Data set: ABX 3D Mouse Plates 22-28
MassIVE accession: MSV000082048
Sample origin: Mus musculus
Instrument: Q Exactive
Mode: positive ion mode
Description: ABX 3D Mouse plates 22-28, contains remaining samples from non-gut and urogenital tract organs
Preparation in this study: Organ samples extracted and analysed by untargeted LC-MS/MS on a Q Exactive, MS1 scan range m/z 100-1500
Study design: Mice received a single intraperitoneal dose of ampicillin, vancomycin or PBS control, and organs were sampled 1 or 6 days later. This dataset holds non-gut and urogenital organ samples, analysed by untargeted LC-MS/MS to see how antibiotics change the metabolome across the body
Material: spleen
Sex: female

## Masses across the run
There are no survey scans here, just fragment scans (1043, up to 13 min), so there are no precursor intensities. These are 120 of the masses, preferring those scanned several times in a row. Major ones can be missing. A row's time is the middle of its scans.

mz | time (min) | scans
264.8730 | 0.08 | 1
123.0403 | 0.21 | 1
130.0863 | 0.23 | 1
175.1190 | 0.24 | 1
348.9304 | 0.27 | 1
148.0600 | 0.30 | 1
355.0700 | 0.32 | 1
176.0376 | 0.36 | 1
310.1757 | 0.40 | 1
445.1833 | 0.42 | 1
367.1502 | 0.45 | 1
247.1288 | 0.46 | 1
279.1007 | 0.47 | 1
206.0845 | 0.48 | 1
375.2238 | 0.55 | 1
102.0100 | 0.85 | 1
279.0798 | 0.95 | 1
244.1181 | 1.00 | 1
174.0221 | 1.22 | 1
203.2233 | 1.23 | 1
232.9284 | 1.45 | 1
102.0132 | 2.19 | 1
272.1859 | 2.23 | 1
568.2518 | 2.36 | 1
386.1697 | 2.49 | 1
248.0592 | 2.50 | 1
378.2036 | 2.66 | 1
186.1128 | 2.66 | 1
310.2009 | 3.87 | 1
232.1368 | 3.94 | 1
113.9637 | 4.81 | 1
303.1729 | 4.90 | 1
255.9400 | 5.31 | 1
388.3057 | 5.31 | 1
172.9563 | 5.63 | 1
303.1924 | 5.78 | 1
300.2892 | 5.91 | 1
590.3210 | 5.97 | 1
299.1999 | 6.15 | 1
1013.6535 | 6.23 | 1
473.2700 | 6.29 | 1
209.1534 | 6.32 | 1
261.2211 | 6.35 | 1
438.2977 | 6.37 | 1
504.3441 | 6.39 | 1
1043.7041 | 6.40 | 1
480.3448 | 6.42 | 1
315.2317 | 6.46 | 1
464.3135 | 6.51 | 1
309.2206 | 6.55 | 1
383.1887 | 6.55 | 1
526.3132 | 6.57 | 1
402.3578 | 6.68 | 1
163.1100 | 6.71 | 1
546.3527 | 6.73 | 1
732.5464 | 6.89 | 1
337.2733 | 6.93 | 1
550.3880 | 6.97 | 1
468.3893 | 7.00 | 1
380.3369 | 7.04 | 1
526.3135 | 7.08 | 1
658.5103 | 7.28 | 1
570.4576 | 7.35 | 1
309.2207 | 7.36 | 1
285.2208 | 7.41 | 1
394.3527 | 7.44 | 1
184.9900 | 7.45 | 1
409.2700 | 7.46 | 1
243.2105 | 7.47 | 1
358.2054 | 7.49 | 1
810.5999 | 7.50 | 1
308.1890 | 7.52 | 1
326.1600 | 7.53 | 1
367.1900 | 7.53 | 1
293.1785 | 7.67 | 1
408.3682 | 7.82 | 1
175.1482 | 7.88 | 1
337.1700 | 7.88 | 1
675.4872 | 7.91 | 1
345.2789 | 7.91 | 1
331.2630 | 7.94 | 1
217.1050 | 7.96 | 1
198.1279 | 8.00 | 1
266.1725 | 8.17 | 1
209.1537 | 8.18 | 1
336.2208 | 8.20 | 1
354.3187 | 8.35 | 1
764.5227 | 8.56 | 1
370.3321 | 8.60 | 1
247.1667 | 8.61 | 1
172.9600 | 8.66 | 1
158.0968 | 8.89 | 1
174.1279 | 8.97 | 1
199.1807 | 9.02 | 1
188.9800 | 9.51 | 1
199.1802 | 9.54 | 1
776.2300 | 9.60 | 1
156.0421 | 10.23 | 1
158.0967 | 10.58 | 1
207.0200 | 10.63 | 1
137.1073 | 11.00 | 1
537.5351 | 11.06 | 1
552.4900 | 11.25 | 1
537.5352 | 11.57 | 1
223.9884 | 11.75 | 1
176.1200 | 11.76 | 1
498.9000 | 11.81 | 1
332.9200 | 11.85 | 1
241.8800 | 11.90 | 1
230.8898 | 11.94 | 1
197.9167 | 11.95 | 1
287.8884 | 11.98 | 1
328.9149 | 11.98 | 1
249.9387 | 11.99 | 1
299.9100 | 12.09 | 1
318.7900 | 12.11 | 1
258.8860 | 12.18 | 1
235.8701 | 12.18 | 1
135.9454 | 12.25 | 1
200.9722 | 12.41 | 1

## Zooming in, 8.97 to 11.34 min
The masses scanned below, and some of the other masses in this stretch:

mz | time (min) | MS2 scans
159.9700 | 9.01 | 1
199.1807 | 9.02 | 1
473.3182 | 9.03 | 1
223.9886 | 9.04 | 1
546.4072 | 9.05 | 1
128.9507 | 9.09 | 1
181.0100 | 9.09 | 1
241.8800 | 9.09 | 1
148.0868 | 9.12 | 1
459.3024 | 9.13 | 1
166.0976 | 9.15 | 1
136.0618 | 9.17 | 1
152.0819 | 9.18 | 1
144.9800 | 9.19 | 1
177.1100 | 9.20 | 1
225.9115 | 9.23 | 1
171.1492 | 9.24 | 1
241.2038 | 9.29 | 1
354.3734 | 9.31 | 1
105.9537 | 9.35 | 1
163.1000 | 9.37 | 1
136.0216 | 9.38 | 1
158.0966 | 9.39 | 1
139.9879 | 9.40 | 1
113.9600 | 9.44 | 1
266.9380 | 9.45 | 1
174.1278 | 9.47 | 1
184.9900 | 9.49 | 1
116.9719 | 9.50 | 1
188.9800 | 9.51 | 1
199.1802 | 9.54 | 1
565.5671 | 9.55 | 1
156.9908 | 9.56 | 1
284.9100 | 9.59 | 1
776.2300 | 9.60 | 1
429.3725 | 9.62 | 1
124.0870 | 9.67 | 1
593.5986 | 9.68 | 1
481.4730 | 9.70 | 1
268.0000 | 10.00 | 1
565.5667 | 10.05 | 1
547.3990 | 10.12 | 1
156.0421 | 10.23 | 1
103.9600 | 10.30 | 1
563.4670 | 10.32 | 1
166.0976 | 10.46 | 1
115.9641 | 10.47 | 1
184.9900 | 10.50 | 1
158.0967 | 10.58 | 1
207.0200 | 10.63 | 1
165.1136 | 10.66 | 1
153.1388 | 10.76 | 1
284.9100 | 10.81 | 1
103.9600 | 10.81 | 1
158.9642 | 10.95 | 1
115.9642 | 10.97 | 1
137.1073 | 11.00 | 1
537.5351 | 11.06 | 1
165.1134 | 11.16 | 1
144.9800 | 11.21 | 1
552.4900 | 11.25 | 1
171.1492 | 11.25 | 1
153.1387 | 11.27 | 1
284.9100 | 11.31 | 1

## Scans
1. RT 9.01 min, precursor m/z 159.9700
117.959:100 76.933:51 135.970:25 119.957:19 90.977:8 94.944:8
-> Reads as inorganic or metal-containing ion.

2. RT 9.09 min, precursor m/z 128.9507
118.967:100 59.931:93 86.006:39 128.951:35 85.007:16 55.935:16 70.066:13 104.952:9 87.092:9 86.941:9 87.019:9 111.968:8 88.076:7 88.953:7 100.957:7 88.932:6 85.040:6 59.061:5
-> Reads as inorganic or metal-containing ion.

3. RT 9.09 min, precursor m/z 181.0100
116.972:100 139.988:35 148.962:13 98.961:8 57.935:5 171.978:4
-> Reads as inorganic or metal-containing ion.

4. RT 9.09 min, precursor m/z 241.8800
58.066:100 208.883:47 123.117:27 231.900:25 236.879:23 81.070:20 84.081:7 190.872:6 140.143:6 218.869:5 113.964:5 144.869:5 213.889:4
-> No confident match or formula.

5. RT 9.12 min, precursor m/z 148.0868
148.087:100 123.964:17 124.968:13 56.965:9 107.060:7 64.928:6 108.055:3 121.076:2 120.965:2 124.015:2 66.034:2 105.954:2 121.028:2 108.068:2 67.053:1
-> Best ion formula, uncertain: C8H10N3+.

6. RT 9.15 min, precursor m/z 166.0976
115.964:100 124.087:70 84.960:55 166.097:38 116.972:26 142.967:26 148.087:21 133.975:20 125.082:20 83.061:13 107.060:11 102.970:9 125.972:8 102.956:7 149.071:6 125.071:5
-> Best ion formula, uncertain: C8H12N3O+. Some main peaks are unassigned, so the spectrum may be mixed.

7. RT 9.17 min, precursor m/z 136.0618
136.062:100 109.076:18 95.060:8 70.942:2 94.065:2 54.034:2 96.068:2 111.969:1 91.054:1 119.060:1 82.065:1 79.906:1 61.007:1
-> Ion formula C5H6N5+; adduct and structure open.

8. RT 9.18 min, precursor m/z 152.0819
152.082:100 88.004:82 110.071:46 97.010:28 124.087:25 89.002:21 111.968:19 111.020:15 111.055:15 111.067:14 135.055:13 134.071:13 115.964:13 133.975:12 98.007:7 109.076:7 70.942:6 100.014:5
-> Best ion formula, uncertain: C7H10N3O+.

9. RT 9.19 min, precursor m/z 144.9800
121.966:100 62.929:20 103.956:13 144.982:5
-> Reads as inorganic or metal-containing ion. This scan alone may not settle the call.

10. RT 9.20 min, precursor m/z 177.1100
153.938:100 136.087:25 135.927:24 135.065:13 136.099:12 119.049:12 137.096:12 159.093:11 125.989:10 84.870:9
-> No annotation.

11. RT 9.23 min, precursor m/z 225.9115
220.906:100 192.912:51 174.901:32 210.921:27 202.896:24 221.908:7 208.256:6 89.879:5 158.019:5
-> Reads as inorganic or metal-containing ion.

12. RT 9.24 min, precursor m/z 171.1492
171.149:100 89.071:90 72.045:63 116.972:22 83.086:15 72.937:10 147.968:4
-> [M+H]+ of C9H18N2O; best candidate, uncertain: 3-Cyclohexyl-1,1-dimethylurea, CN(C)C(=O)NC1CCCCC1.
Possible structures for C9H18N2O [M+H]+ (probability): 3-Cyclohexyl-1,1-dimethylurea, CN(C)C(=O)NC1CCCCC1, p=59%; none of these, p=41%
Assigned peaks: m/z 171.149 C9H19N2O+ precursor; m/z 89.071 C3H9N2O+ loss of C6H10; m/z 83.086 C6H11+ loss of C3H8N2O; m/z 72.045 C3H6NO+ loss of C6H13N

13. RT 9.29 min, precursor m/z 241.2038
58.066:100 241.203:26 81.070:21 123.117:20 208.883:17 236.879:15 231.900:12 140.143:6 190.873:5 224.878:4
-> Low-mass fragments fit 140.143 C9H18N+, 58.066 C3H8N+.

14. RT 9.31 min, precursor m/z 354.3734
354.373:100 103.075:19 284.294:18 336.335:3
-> Ion formula C23H48NO+; adduct and structure open. This scan alone may not settle the call.

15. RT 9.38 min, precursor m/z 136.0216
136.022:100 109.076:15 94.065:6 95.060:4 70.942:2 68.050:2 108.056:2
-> No confident match or formula.

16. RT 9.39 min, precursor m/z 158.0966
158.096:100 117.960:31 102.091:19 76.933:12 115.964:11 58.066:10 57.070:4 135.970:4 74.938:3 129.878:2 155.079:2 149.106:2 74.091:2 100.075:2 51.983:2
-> Reads as inorganic or metal-containing ion.

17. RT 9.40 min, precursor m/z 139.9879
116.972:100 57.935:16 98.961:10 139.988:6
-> Reads as inorganic or metal-containing ion.

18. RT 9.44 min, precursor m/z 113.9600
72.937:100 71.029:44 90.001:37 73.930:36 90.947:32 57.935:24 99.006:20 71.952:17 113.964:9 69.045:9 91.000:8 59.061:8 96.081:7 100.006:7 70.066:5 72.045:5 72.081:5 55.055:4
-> Reads as inorganic or metal-containing ion. This scan alone may not settle the call.

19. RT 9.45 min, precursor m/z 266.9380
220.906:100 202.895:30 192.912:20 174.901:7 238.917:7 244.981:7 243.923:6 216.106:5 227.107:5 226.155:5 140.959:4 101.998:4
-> Reads as inorganic or metal-containing ion.

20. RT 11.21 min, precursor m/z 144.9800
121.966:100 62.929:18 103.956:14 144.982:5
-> Reads as inorganic or metal-containing ion. This scan alone may not settle the call.

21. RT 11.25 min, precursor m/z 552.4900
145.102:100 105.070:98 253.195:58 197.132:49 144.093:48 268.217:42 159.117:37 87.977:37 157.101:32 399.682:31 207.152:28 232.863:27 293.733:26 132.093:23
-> Low-mass fragments fit 159.117 C12H15+, 157.101 C12H13+, 145.102 C11H13+, 105.070 C8H9+. Candidate ion formulas, none certain: C34H67NO2P+, score 0.09.

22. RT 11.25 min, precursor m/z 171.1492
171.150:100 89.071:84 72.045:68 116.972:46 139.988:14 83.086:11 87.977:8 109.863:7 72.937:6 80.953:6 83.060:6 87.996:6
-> [M+H]+ of C9H18N2O; best candidate, uncertain: 3-Cyclohexyl-1,1-dimethylurea, CN(C)C(=O)NC1CCCCC1.
Possible structures for C9H18N2O [M+H]+ (probability): 3-Cyclohexyl-1,1-dimethylurea, CN(C)C(=O)NC1CCCCC1, p=56%; none of these, p=44%
Assigned peaks: m/z 171.150 C9H19N2O+ precursor; m/z 89.071 C3H9N2O+ loss of C6H10; m/z 83.086 C6H11+ loss of C3H8N2O; m/z 83.060 C4H7N2+ loss of C5H12O; m/z 72.045 C3H6NO+ loss of C6H13N

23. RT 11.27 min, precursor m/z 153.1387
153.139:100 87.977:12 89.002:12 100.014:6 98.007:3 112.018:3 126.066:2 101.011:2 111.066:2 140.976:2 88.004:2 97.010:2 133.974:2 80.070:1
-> Ion formula C9H17N2+; adduct and structure open. This scan alone may not settle the call.

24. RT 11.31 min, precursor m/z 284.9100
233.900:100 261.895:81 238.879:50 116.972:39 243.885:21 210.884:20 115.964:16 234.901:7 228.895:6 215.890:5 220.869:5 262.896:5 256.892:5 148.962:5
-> Reads as inorganic or metal-containing ion.

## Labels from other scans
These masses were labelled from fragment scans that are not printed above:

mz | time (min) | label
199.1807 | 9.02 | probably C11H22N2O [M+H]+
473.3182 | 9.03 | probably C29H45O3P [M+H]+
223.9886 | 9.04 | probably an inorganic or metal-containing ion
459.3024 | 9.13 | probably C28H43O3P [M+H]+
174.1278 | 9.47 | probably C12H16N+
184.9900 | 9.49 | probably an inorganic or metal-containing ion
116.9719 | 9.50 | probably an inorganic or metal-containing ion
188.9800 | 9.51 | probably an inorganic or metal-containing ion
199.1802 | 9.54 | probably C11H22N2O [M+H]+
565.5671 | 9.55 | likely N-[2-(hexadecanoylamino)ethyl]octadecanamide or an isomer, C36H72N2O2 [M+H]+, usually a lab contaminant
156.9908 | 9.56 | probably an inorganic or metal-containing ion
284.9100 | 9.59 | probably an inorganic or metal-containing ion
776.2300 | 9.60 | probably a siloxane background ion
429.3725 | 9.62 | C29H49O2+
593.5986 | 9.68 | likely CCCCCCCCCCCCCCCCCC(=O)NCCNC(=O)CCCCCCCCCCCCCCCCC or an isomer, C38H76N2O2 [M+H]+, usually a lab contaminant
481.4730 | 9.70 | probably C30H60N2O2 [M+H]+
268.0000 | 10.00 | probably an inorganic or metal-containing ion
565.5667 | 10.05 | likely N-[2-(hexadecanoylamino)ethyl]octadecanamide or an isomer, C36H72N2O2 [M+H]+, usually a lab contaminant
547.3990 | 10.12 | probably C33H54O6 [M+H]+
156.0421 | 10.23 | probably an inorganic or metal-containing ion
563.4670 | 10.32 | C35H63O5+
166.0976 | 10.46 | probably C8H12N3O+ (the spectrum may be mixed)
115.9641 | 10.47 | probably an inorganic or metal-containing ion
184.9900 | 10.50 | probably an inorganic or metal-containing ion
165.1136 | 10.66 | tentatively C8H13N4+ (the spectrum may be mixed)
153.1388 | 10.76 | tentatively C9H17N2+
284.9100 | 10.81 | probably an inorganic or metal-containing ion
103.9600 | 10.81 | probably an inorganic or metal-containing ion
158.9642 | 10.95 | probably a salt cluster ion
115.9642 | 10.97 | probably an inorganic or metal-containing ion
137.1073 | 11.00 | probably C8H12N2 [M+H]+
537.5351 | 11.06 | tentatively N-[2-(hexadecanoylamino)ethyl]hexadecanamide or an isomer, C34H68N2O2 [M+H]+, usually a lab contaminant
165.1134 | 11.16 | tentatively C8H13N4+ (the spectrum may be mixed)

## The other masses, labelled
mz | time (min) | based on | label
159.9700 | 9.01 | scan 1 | probably an inorganic or metal-containing ion
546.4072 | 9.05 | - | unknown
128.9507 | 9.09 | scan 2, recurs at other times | probably an inorganic or metal-containing ion (perhaps background, or a peak's tail)
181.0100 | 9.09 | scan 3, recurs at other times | probably an inorganic or metal-containing ion (perhaps background, or a peak's tail)
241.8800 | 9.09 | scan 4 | unknown
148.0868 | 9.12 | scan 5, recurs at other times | tentatively C8H10N3+ (perhaps background, or a peak's tail)
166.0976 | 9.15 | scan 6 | tentatively C8H12N3O+ (the spectrum may be mixed)
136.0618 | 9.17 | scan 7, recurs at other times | probably C5H6N5+ (perhaps background, or a peak's tail)
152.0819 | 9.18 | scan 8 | tentatively C7H10N3O+
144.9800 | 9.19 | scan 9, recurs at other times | probably an inorganic or metal-containing ion (perhaps background, or a peak's tail)
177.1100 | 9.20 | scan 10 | unknown
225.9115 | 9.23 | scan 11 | probably an inorganic or metal-containing ion
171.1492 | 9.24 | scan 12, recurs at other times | tentatively 3-Cyclohexyl-1,1-dimethylurea, C9H18N2O [M+H]+ (perhaps background, or a peak's tail)
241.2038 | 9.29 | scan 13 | unknown
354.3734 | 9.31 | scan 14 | probably C23H48NO+
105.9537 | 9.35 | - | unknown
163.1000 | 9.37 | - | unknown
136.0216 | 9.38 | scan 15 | unknown
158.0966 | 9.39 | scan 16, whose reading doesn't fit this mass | unknown
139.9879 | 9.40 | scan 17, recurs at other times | probably an inorganic or metal-containing ion (perhaps background, or a peak's tail)
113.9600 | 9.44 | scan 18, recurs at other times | probably an inorganic or metal-containing ion (perhaps background, or a peak's tail)
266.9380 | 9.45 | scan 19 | probably an inorganic or metal-containing ion
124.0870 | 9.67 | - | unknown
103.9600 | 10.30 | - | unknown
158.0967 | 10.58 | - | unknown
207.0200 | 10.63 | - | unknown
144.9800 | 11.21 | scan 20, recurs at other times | probably an inorganic or metal-containing ion (perhaps background, or a peak's tail)
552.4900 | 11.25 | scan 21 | unknown
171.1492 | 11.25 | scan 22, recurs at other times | tentatively 3-Cyclohexyl-1,1-dimethylurea, C9H18N2O [M+H]+ (perhaps background, or a peak's tail)
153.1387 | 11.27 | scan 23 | probably C9H17N2+
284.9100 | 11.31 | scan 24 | probably an inorganic or metal-containing ion